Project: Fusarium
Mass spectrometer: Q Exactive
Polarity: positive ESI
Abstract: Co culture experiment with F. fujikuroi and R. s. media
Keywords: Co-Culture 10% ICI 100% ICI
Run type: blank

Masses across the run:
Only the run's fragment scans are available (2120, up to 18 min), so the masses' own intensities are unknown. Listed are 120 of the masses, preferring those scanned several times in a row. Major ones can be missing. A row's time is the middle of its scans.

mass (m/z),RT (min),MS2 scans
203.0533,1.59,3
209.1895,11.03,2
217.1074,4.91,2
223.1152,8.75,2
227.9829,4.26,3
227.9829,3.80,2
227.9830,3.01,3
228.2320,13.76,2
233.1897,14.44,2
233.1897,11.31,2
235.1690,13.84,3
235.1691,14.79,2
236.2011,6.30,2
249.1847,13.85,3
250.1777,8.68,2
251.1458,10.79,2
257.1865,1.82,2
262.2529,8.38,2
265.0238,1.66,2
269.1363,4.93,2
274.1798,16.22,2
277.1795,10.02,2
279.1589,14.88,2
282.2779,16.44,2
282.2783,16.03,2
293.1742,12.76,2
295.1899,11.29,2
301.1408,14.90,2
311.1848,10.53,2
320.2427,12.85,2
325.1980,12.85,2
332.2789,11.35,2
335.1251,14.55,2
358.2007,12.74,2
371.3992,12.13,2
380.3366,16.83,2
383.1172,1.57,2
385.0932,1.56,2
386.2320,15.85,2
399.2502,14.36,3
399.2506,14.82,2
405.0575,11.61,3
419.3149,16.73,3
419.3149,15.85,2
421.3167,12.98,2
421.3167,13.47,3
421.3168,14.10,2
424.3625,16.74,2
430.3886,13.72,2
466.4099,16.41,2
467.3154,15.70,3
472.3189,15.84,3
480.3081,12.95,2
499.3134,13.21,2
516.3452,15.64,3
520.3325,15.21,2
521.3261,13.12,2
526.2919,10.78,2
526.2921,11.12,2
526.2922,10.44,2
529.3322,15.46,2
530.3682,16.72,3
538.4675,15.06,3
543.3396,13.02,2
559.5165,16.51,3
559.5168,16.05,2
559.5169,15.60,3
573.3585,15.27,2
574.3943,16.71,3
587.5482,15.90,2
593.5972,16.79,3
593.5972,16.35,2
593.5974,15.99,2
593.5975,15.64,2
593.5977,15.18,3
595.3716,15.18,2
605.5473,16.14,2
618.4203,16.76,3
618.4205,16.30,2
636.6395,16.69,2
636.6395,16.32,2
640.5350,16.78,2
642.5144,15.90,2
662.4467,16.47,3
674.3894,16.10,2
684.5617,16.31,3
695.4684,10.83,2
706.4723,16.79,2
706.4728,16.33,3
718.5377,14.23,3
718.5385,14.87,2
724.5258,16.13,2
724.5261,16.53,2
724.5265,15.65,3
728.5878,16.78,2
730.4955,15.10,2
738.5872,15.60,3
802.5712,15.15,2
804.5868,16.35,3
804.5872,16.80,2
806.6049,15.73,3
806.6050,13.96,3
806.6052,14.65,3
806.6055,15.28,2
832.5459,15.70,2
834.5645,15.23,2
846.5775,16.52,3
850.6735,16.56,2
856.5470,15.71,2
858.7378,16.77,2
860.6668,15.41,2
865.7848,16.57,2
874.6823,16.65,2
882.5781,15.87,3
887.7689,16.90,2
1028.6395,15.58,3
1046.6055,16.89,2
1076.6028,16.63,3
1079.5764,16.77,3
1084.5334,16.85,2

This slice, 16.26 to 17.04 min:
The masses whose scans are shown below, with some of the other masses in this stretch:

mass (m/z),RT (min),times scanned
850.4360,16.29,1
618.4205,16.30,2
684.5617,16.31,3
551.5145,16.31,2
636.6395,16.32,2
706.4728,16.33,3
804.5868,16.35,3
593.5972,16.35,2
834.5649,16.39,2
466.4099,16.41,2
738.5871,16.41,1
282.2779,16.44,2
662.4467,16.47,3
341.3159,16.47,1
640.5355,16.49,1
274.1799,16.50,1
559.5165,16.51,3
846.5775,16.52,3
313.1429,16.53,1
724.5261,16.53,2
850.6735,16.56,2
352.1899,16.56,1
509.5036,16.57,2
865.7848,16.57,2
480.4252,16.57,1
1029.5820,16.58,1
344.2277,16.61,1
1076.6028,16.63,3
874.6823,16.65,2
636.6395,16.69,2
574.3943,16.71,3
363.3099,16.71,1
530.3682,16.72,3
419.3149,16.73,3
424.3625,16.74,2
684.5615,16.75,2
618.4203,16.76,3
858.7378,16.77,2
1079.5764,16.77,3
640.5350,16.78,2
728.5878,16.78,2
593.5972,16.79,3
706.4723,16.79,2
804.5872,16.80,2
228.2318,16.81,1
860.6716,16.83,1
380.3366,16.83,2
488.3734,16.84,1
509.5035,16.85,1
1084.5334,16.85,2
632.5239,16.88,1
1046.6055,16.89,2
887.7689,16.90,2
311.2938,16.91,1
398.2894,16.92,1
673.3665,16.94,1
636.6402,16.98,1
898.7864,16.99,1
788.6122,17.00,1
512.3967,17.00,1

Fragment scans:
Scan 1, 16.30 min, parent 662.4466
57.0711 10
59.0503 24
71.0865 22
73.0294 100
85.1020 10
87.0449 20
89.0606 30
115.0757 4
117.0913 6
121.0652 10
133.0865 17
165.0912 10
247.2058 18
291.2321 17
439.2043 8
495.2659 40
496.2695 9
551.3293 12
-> Ion C34H64NO11+, likely [M+NH4]+ of C34H60O11; structure open. Confidence 0.98. Class: Benzene and substituted derivatives.
Candidates for C34H60O11 [M+NH4]+, with the chance of each:
  CCCCCCCCCc1ccc(OCCOCCOCCOCCOCCOCCOCCOCCOCCC(=O)O)cc1 (0.18)
  CCCCCCCCCc1ccc(OCCOCCOCCOCCOCCOCCOCCOCCOCC(=O)OC)cc1 (0.07)
  CCCCCCCCCc1ccc(OCCOCCOCCOCCOCCOCCOCCOCCOCCOC=O)cc1 (in silico) (0.03)
  something else (0.72)
Peak formulas, by exact mass:
  291.2321 C19H31O2+
  247.2058 C17H27O+
  165.0912 C10H13O2+
  133.0865 C6H13O3+
  121.0652 C8H9O+
  117.0913 C6H13O2+
  115.0757 C6H11O2+
  89.0606 C4H9O2+
  87.0449 C4H7O2+
  85.1020 C6H13+
  73.0294 C3H5O2+
  71.0865 C5H11+
  59.0503 C3H7O+

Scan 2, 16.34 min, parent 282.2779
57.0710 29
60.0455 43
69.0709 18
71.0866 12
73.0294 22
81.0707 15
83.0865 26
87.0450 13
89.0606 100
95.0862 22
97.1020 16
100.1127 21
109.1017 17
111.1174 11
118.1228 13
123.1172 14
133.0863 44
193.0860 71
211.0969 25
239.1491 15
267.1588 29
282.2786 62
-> The ion is C18H36NO+. May be an in-source fragment.

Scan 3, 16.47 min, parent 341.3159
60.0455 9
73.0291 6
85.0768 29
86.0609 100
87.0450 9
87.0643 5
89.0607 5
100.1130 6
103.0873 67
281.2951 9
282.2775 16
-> Level 3: related to the [M+H]+ ion of GABA-C16:0, CCCCCCCCCCCCCCCC(=O)NCCCC(=O)O, with +HN -O (-0.9840 Da). Ion C20H41N2O2+, neutral C20H40N2O2. The link is tentative.
Peak formulas, by exact mass:
  103.0873 C4H11N2O+
  87.0450 C4H7O2+
  86.0609 C4H8NO+
  85.0768 C4H9N2+

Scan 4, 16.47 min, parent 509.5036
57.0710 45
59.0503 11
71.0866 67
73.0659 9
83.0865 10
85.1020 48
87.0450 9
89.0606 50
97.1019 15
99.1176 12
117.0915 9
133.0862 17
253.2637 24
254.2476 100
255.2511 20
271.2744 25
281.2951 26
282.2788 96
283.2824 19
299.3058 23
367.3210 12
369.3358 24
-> Likely N-[2-(tetradecanoylamino)ethyl]hexadecanamide, CCCCCCCCCCCCCCCC(=O)NCCNC(=O)CCCCCCCCCCCCC or a close isomer (C32H64N2O2, [M+H]+). Confidence 0.74.
Peak formulas, by exact mass:
  299.3058 C18H39N2O+
  282.2788 C18H36NO+
  281.2951 C18H37N2+
  271.2744 C16H35N2O+
  254.2476 C16H32NO+
  253.2637 C16H33N2+
  117.0915 C6H13O2+
  99.1176 C7H15+
  97.1019 C7H13+
  87.0450 C4H7O2+
  85.1020 C6H13+
  83.0865 C6H11+
  73.0659 C4H9O+
  71.0866 C5H11+
  59.0503 C3H7O+
  57.0710 C4H9+

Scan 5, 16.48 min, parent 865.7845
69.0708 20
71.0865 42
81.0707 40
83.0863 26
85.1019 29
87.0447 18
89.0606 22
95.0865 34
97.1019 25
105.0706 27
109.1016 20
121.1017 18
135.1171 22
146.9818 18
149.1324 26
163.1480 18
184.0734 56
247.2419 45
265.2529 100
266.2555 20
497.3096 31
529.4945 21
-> Low-mass fragments fit 163.1480 C12H19+, 149.1324 C11H17+, 135.1171 C10H15+, 121.1017 C9H13+, 109.1016 C8H13+, 105.0706 C8H9+, 97.1019 C7H13+, 95.0865 C7H11+, 89.0606 C4H9O2+, 87.0447 C4H7O2+, 85.1019 C6H13+, 83.0863 C6H11+, 81.0707 C6H9+, 71.0865 C5H11+, 69.0708 C5H9+.

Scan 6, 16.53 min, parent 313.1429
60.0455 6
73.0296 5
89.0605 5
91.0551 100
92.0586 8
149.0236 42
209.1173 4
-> [M+H]+ of C19H20O4: Benzyl butyl phthalate, CCCCOC(=O)c1ccccc1C(=O)OCc1ccccc1, or an isomer much like it. Confidence 0.93. Class: Benzene and substituted derivatives.
Candidates for C19H20O4 [M+H]+, with the chance of each:
  Benzyl butyl phthalate, CCCCOC(=O)c1ccccc1C(=O)OCc1ccccc1 (0.46)
  something else (0.54)
Peak formulas, by exact mass:
  209.1173 C12H17O3+
  149.0236 C8H5O3+
  91.0551 C7H7+
  73.0296 C3H5O2+

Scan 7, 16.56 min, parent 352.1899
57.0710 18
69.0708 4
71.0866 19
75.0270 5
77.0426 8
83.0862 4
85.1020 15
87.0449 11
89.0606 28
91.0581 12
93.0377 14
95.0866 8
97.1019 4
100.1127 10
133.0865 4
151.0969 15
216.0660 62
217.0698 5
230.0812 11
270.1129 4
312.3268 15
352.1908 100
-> The ion is C22H26NO3+. Confidence 0.98.
Peak formulas, by exact mass:
  352.1908 precursor
  270.1129 C16H16NO3+ (loss of C6H10)
  230.0812 C13H12NO3+
  216.0660 C12H10NO3+
  100.1127 C6H14N+
  97.1019 C7H13+
  95.0866 C7H11+
  87.0449 C4H7O2+
  85.1020 C6H13+
  83.0862 C6H11+
  71.0866 C5H11+
  69.0708 C5H9+
  57.0710 C4H9+

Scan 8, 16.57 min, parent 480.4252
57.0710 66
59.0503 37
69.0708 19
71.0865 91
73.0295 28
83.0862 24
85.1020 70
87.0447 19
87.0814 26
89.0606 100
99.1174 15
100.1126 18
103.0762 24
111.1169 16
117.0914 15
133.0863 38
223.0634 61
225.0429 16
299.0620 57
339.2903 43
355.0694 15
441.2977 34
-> Best ion formula, uncertain: C26H58NO6+. Confidence 0.58.
Candidates for C26H54O6 [M+NH4]+, with the chance of each:
  2-[2-[2-[2-(2-hexadecoxyethoxy)ethoxy]ethoxy]ethoxy]ethanol, CCCCCCCCCCCCCCCCOCCOCCOCCOCCOCCO (0.33)
  CCCCCCCCCCCCCCCCC(COCCOCCOCCO)OCCO (0.03)
  something else (0.64)
Peak formulas, by exact mass:
  117.0914 C6H13O2+
  111.1169 C8H15+
  103.0762 C5H11O2+
  99.1174 C7H15+
  87.0814 C5H11O+
  87.0447 C4H7O2+
  85.1020 C6H13+
  83.0862 C6H11+
  73.0295 C3H5O2+
  71.0865 C5H11+
  69.0708 C5H9+
  59.0503 C3H7O+
  57.0710 C4H9+

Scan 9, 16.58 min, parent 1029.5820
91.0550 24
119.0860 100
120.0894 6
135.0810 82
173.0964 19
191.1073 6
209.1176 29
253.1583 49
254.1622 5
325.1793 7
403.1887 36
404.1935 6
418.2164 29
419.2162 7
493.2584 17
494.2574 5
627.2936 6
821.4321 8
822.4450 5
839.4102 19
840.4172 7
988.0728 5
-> Low-mass fragments fit 135.0810 C9H11O+, 119.0860 C9H11+, 91.0550 C7H7+.

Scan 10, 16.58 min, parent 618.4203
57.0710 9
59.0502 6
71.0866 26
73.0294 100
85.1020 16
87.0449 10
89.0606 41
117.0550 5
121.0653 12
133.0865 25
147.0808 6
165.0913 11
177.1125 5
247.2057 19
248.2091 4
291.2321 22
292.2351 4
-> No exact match. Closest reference: Nonoxynol-9, CCCCCCCCCc1ccc(OCCOCCOCCOCCOCCOCCOCCOCCOCCO)cc1 ([M+NH4]+ 634.4525), shifted by -16.0313 (-CH4). Ion C32H60NO10+, neutral C32H56O10. The scaffold is a hypothesis.
Peak formulas, by exact mass:
  291.2321 C19H31O2+
  247.2057 C17H27O+
  177.1125 C8H17O4+
  165.0913 C10H13O2+
  147.0808 C10H11O+
  133.0865 C6H13O3+
  121.0653 C8H9O+
  117.0550 C5H9O3+
  89.0606 C4H9O2+
  87.0449 C4H7O2+
  85.1020 C6H13+
  73.0294 C3H5O2+
  71.0866 C5H11+
  57.0710 C4H9+

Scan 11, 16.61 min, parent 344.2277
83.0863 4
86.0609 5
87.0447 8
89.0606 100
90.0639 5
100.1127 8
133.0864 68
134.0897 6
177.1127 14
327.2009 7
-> [M+NH4]+ of C14H30O8: heptaethylene glycol, OCCOCCOCCOCCOCCOCCOCCO, or an isomer much like it. Confidence 0.95. Class: Organooxygen compounds.
Candidates for C14H30O8 [M+NH4]+, with the chance of each:
  heptaethylene glycol, OCCOCCOCCOCCOCCOCCOCCO (0.47)
  something else (0.53)
Peak formulas, by exact mass:
  327.2009 C14H31O8+ (loss of NH3)
  177.1127 C8H17O4+
  133.0864 C6H13O3+
  89.0606 C4H9O2+
  87.0447 C4H7O2+
  83.0863 C6H11+

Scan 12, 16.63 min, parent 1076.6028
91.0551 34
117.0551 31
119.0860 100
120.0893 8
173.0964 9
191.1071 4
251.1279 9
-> Low-mass fragments fit 119.0860 C9H11+, 117.0551 C5H9O3+, 91.0551 C7H7+.

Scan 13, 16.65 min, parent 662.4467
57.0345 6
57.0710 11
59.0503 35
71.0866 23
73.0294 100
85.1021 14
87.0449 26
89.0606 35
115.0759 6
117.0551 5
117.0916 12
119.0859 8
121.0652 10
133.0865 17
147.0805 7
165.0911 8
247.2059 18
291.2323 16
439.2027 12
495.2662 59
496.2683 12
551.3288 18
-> Ion C34H64NO11+, likely [M+NH4]+ of C34H60O11; structure open. Confidence 0.98. Class: Benzene and substituted derivatives.
Candidates for C34H60O11 [M+NH4]+, with the chance of each:
  CCCCCCCCCc1ccc(OCCOCCOCCOCCOCCOCCOCCOCCOCCC(=O)O)cc1 (0.18)
  CCCCCCCCCc1ccc(OCCOCCOCCOCCOCCOCCOCCOCCOCC(=O)OC)cc1 (0.07)
  CCCCCCCCCc1ccc(OCCOCCOCCOCCOCCOCCOCCOCCOCCOC=O)cc1 (in silico) (0.03)
  something else (0.72)
Peak formulas, by exact mass:
  291.2323 C19H31O2+
  247.2059 C17H27O+
  165.0911 C10H13O2+
  147.0805 C10H11O+
  133.0865 C6H13O3+
  121.0652 C8H9O+
  119.0859 C9H11+
  117.0916 C6H13O2+
  117.0551 C5H9O3+
  115.0759 C6H11O2+
  89.0606 C4H9O2+
  87.0449 C4H7O2+
  85.1021 C6H13+
  73.0294 C3H5O2+
  71.0866 C5H11+
  59.0503 C3H7O+
  57.0710 C4H9+
  57.0345 C3H5O+

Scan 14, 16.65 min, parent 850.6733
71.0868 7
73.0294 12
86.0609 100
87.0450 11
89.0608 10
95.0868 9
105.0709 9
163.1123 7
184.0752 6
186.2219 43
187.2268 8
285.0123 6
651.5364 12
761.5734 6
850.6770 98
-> Probably HexCer 42:1;O3, C48H93NO9, as [M+Na]+. Another ion of the same compound would help confirm this. Confidence 0.83.
Peak formulas, by exact mass:
  850.6770 precursor
  186.2219 C12H28N+
  163.1123 C11H15O+
  105.0709 C8H9+
  95.0868 C7H11+
  87.0450 C4H7O2+
  86.0609 C4H8NO+
  73.0294 C3H5O2+

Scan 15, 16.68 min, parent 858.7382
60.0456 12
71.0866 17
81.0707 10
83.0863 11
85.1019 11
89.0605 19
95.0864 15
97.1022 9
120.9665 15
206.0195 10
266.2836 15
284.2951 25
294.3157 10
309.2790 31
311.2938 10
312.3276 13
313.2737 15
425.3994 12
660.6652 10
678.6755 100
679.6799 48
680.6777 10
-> Probably HexCer 44:0;O3, C50H99NO9, as [M+H]+. Confidence 0.88.
Peak formulas, by exact mass:
  678.6755 C44H88NO3+
  660.6652 C44H86NO2+
  425.3994 C27H53O3+
  313.2737 C19H37O3+
  312.3276 C20H42NO+
  309.2790 C20H37O2+
  294.3157 C20H40N+
  284.2951 C18H38NO+
  97.1022 C7H13+
  95.0864 C7H11+
  85.1019 C6H13+
  83.0863 C6H11+
  81.0707 C6H9+
  71.0866 C5H11+
  60.0456 C2H6NO+

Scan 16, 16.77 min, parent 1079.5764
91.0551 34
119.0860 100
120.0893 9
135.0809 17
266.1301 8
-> Low-mass fragments fit 119.0860 C9H11+, 91.0551 C7H7+.

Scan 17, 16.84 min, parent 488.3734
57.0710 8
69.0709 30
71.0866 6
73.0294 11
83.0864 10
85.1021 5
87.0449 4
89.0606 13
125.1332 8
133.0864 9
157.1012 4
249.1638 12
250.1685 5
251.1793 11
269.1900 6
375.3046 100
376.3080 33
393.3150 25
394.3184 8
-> Best ion formula, uncertain: C30H50NO4+. Confidence 0.87. Class: Steroids and steroid derivatives.
Peak formulas, by exact mass:
  393.3150 C28H41O+
  375.3046 C28H39+
  269.1900 C19H25O+
  251.1793 C19H23+
  249.1638 C19H21+
  157.1012 C12H13+
  125.1332 C9H17+
  87.0449 C4H7O2+
  85.1021 C6H13+
  83.0864 C6H11+
  73.0294 C3H5O2+
  71.0866 C5H11+
  69.0709 C5H9+
  57.0710 C4H9+

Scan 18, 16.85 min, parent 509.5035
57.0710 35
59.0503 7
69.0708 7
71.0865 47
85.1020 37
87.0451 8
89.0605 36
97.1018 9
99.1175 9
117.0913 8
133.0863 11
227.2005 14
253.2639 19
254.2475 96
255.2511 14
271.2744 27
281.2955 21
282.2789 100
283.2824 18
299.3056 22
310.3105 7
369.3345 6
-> Best ion formula, uncertain: C32H65N2O2+. Confidence 0.58.
Peak formulas, by exact mass:
  310.3105 C20H40NO+
  299.3056 C18H39N2O+
  282.2789 C18H36NO+
  281.2955 C18H37N2+
  271.2744 C16H35N2O+
  254.2475 C16H32NO+
  253.2639 C16H33N2+
  227.2005 C14H27O2+
  117.0913 C6H13O2+
  99.1175 C7H15+
  97.1018 C7H13+
  87.0451 C4H7O2+
  85.1020 C6H13+
  71.0865 C5H11+
  69.0708 C5H9+
  59.0503 C3H7O+
  57.0710 C4H9+

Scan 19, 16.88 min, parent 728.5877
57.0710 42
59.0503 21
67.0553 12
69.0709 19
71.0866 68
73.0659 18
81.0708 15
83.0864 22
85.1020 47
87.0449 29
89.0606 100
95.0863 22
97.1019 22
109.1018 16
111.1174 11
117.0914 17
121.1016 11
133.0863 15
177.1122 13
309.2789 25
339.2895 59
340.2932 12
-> Tentatively CCCCCCCCCCCCCCCCCCOCCOCCOCCOCCOCCOCCOCCOCCOCCOCCO or a related isomer (C38H78O11, [M+NH4]+). Confidence 0.51.
Candidates for C38H78O11 [M+NH4]+, with the chance of each:
  CCCCCCCCCCCCCCCCCCOCCOCCOCCOCCOCCOCCOCCOCCOCCOCCO (0.26)
  something else (0.74)
Peak formulas, by exact mass:
  339.2895 C21H39O3+
  309.2789 C20H37O2+
  121.1016 C9H13+
  117.0914 C6H13O2+
  111.1174 C8H15+
  109.1018 C8H13+
  97.1019 C7H13+
  95.0863 C7H11+
  87.0449 C4H7O2+
  85.1020 C6H13+
  83.0864 C6H11+
  81.0708 C6H9+
  73.0659 C4H9O+
  71.0866 C5H11+
  69.0709 C5H9+
  67.0553 C5H7+
  59.0503 C3H7O+
  57.0710 C4H9+

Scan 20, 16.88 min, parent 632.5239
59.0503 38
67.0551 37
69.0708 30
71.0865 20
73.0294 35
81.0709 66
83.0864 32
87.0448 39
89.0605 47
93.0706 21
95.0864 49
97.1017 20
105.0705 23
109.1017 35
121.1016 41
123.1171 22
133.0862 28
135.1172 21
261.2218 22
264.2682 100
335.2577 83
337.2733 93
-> The ion is C39H70NO5+. Confidence 0.99. Class: Glycerolipids.
Peak formulas, by exact mass:
  337.2733 C21H37O3+
  335.2577 C21H35O3+
  264.2682 C18H34N+
  261.2218 C18H29O+
  135.1172 C10H15+
  123.1171 C9H15+
  121.1016 C9H13+
  109.1017 C8H13+
  105.0705 C8H9+
  97.1017 C7H13+
  95.0864 C7H11+
  93.0706 C7H9+
  87.0448 C4H7O2+
  83.0864 C6H11+
  81.0709 C6H9+
  73.0294 C3H5O2+
  71.0865 C5H11+
  69.0708 C5H9+
  67.0551 C5H7+
  59.0503 C3H7O+

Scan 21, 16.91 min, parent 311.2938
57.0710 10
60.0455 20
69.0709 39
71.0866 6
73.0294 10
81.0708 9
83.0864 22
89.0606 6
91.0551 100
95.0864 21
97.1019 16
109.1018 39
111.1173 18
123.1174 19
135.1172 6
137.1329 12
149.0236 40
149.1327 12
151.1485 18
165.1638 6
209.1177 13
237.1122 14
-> The ion is C20H39O2+. Confidence 0.99.
Peak formulas, by exact mass:
  165.1638 C12H21+
  151.1485 C11H19+
  149.1327 C11H17+
  137.1329 C10H17+
  135.1172 C10H15+
  123.1174 C9H15+
  111.1173 C8H15+
  109.1018 C8H13+
  97.1019 C7H13+
  95.0864 C7H11+
  91.0551 C7H7+
  83.0864 C6H11+
  81.0708 C6H9+
  73.0294 C3H5O2+
  71.0866 C5H11+
  69.0709 C5H9+
  57.0710 C4H9+

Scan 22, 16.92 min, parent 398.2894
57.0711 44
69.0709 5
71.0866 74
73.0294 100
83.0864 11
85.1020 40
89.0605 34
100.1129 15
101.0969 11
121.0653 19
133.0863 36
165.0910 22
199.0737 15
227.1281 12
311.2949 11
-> Ion C22H40NO5+, likely [M+NH4]+ of C22H36O5; structure open. Confidence 0.92.
Peak formulas, by exact mass:
  311.2949 C20H39O2+ (loss of C2HNO3)
  227.1281 C12H19O4+
  165.0910 C10H13O2+
  121.0653 C8H9O+
  101.0969 C6H13O+
  85.1020 C6H13+
  83.0864 C6H11+
  73.0294 C3H5O2+
  71.0866 C5H11+
  69.0709 C5H9+
  57.0711 C4H9+

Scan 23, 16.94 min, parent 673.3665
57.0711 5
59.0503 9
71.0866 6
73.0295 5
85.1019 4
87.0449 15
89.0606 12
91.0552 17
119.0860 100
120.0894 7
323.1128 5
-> Low-mass fragments fit 119.0860 C9H11+, 91.0552 C7H7+, 89.0606 C4H9O2+, 87.0449 C4H7O2+, 71.0866 C5H11+.

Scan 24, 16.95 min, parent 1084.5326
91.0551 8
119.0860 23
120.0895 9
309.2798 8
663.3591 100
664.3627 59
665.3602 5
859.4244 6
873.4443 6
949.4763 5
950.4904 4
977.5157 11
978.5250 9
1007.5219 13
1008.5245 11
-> Low-mass fragments fit 119.0860 C9H11+, 91.0551 C7H7+.

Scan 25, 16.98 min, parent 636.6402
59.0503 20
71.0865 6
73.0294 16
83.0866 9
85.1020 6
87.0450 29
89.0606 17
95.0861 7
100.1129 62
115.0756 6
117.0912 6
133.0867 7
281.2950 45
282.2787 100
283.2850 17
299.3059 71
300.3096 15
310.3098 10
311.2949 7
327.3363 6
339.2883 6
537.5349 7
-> Candidate ion formulas, none certain: C40H82N3O2+, score 0.09. Low-mass fragments fit 133.0867 C6H13O3+, 100.1129 C6H14N+, 95.0861 C7H11+, 89.0606 C4H9O2+, 87.0450 C4H7O2+, 85.1020 C6H13+, 83.0866 C6H11+, 73.0294 C3H5O2+, 71.0865 C5H11+.

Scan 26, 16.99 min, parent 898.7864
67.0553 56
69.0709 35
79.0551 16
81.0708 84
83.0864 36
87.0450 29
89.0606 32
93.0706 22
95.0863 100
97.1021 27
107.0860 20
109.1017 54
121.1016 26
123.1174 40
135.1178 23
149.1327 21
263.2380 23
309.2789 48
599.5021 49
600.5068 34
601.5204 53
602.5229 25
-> triacylglycerol; TG 54:5; C57H100O6; [M+NH4]+.
Peak formulas, by exact mass:
  601.5204 C39H69O4+
  309.2789 C20H37O2+
  263.2380 C18H31O+
  149.1327 C11H17+
  135.1178 C10H15+
  123.1174 C9H15+
  121.1016 C9H13+
  109.1017 C8H13+
  107.0860 C8H11+
  97.1021 C7H13+
  95.0863 C7H11+
  93.0706 C7H9+
  87.0450 C4H7O2+
  83.0864 C6H11+
  81.0708 C6H9+
  79.0551 C6H7+
  69.0709 C5H9+
  67.0553 C5H7+

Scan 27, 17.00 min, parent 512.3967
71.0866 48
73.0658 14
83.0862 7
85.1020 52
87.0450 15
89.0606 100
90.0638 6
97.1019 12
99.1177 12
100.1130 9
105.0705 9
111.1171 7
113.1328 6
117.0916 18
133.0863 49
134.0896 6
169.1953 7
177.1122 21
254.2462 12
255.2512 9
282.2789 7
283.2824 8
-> Candidate ion formulas, none certain: C29H54NO6+, score 0.30. Low-mass fragments fit 169.1953 C12H25+, 117.0916 C6H13O2+, 113.1328 C8H17+, 111.1171 C8H15+, 105.0705 C8H9+, 100.1130 C6H14N+, 99.1177 C7H15+, 97.1019 C7H13+, 89.0606 C4H9O2+, 87.0450 C4H7O2+, 85.1020 C6H13+, 83.0862 C6H11+, 73.0658 C4H9O+, 71.0866 C5H11+.

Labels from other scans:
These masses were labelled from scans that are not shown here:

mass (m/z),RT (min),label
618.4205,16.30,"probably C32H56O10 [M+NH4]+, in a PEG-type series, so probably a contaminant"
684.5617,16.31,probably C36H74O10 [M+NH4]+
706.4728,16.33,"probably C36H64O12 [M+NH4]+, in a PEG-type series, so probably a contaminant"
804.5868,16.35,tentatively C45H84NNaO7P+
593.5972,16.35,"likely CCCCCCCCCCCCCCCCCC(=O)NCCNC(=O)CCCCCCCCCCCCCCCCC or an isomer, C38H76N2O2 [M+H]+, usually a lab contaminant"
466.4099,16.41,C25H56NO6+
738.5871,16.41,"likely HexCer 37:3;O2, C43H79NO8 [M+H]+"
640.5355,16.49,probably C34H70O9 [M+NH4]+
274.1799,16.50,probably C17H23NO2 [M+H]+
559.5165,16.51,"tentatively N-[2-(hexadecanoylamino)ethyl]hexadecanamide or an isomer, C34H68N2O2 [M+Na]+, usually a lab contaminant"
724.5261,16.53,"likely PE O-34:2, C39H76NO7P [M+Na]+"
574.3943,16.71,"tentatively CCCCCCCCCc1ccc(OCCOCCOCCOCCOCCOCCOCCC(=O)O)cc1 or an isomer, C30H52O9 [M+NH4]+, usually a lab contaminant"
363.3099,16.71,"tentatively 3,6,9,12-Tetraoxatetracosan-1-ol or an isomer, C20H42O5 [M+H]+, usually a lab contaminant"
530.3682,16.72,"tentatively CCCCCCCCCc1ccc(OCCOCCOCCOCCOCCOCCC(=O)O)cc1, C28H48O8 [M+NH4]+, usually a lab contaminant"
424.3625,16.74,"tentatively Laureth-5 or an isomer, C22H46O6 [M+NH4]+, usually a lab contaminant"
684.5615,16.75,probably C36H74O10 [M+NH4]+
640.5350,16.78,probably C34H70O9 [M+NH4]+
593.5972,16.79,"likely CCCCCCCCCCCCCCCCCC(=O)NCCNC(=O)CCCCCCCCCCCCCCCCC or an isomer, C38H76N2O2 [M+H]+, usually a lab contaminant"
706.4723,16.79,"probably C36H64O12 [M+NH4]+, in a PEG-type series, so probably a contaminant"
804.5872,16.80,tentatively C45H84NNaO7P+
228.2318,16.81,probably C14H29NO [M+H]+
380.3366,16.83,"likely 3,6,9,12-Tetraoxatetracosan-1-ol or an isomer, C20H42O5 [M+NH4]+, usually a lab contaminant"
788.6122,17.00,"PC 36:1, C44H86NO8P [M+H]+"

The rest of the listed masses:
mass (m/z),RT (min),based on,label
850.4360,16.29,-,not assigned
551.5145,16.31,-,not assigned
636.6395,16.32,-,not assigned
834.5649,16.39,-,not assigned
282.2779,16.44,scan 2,probably C18H36NO+
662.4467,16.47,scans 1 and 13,"probably C34H60O11 [M+NH4]+, in a PEG-type series, so probably a contaminant"
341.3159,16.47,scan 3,probably C20H40N2O2 [M+H]+
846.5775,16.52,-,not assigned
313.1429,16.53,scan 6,"Benzyl butyl phthalate or an isomer, C19H20O4 [M+H]+, usually a lab contaminant"
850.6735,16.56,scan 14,"likely HexCer 42:1;O3, C48H93NO9 [M+Na]+"
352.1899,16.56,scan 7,C22H26NO3+
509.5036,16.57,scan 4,"likely N-[2-(tetradecanoylamino)ethyl]hexadecanamide or an isomer, C32H64N2O2 [M+H]+, usually a lab contaminant"
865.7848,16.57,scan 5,not assigned
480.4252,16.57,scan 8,tentatively C26H58NO6+
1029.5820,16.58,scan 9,not assigned
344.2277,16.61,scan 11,"heptaethylene glycol or an isomer, C14H30O8 [M+NH4]+, usually a lab contaminant"
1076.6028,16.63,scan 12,not assigned
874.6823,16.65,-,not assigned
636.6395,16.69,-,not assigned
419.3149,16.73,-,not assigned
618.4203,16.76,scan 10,"probably C32H56O10 [M+NH4]+, in a PEG-type series, so probably a contaminant"
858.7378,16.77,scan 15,"likely HexCer 44:0;O3, C50H99NO9 [M+H]+"
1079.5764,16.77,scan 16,not assigned
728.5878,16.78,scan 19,"tentatively CCCCCCCCCCCCCCCCCCOCCOCCOCCOCCOCCOCCOCCOCCOCCOCCO or an isomer, C38H78O11 [M+NH4]+, usually a lab contaminant"
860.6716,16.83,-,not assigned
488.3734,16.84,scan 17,tentatively C30H50NO4+
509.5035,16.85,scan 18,tentatively C32H65N2O2+
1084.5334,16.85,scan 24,not assigned
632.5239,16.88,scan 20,C39H70NO5+
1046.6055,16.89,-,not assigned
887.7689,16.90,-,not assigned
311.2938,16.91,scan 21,C20H39O2+
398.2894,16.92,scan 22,"probably C22H36O5 [M+NH4]+, in a PEG-type series, so probably a contaminant"
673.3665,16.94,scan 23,not assigned
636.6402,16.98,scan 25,not assigned
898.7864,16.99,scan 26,"TG 54:5, C57H100O6 [M+NH4]+"
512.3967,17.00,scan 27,not assigned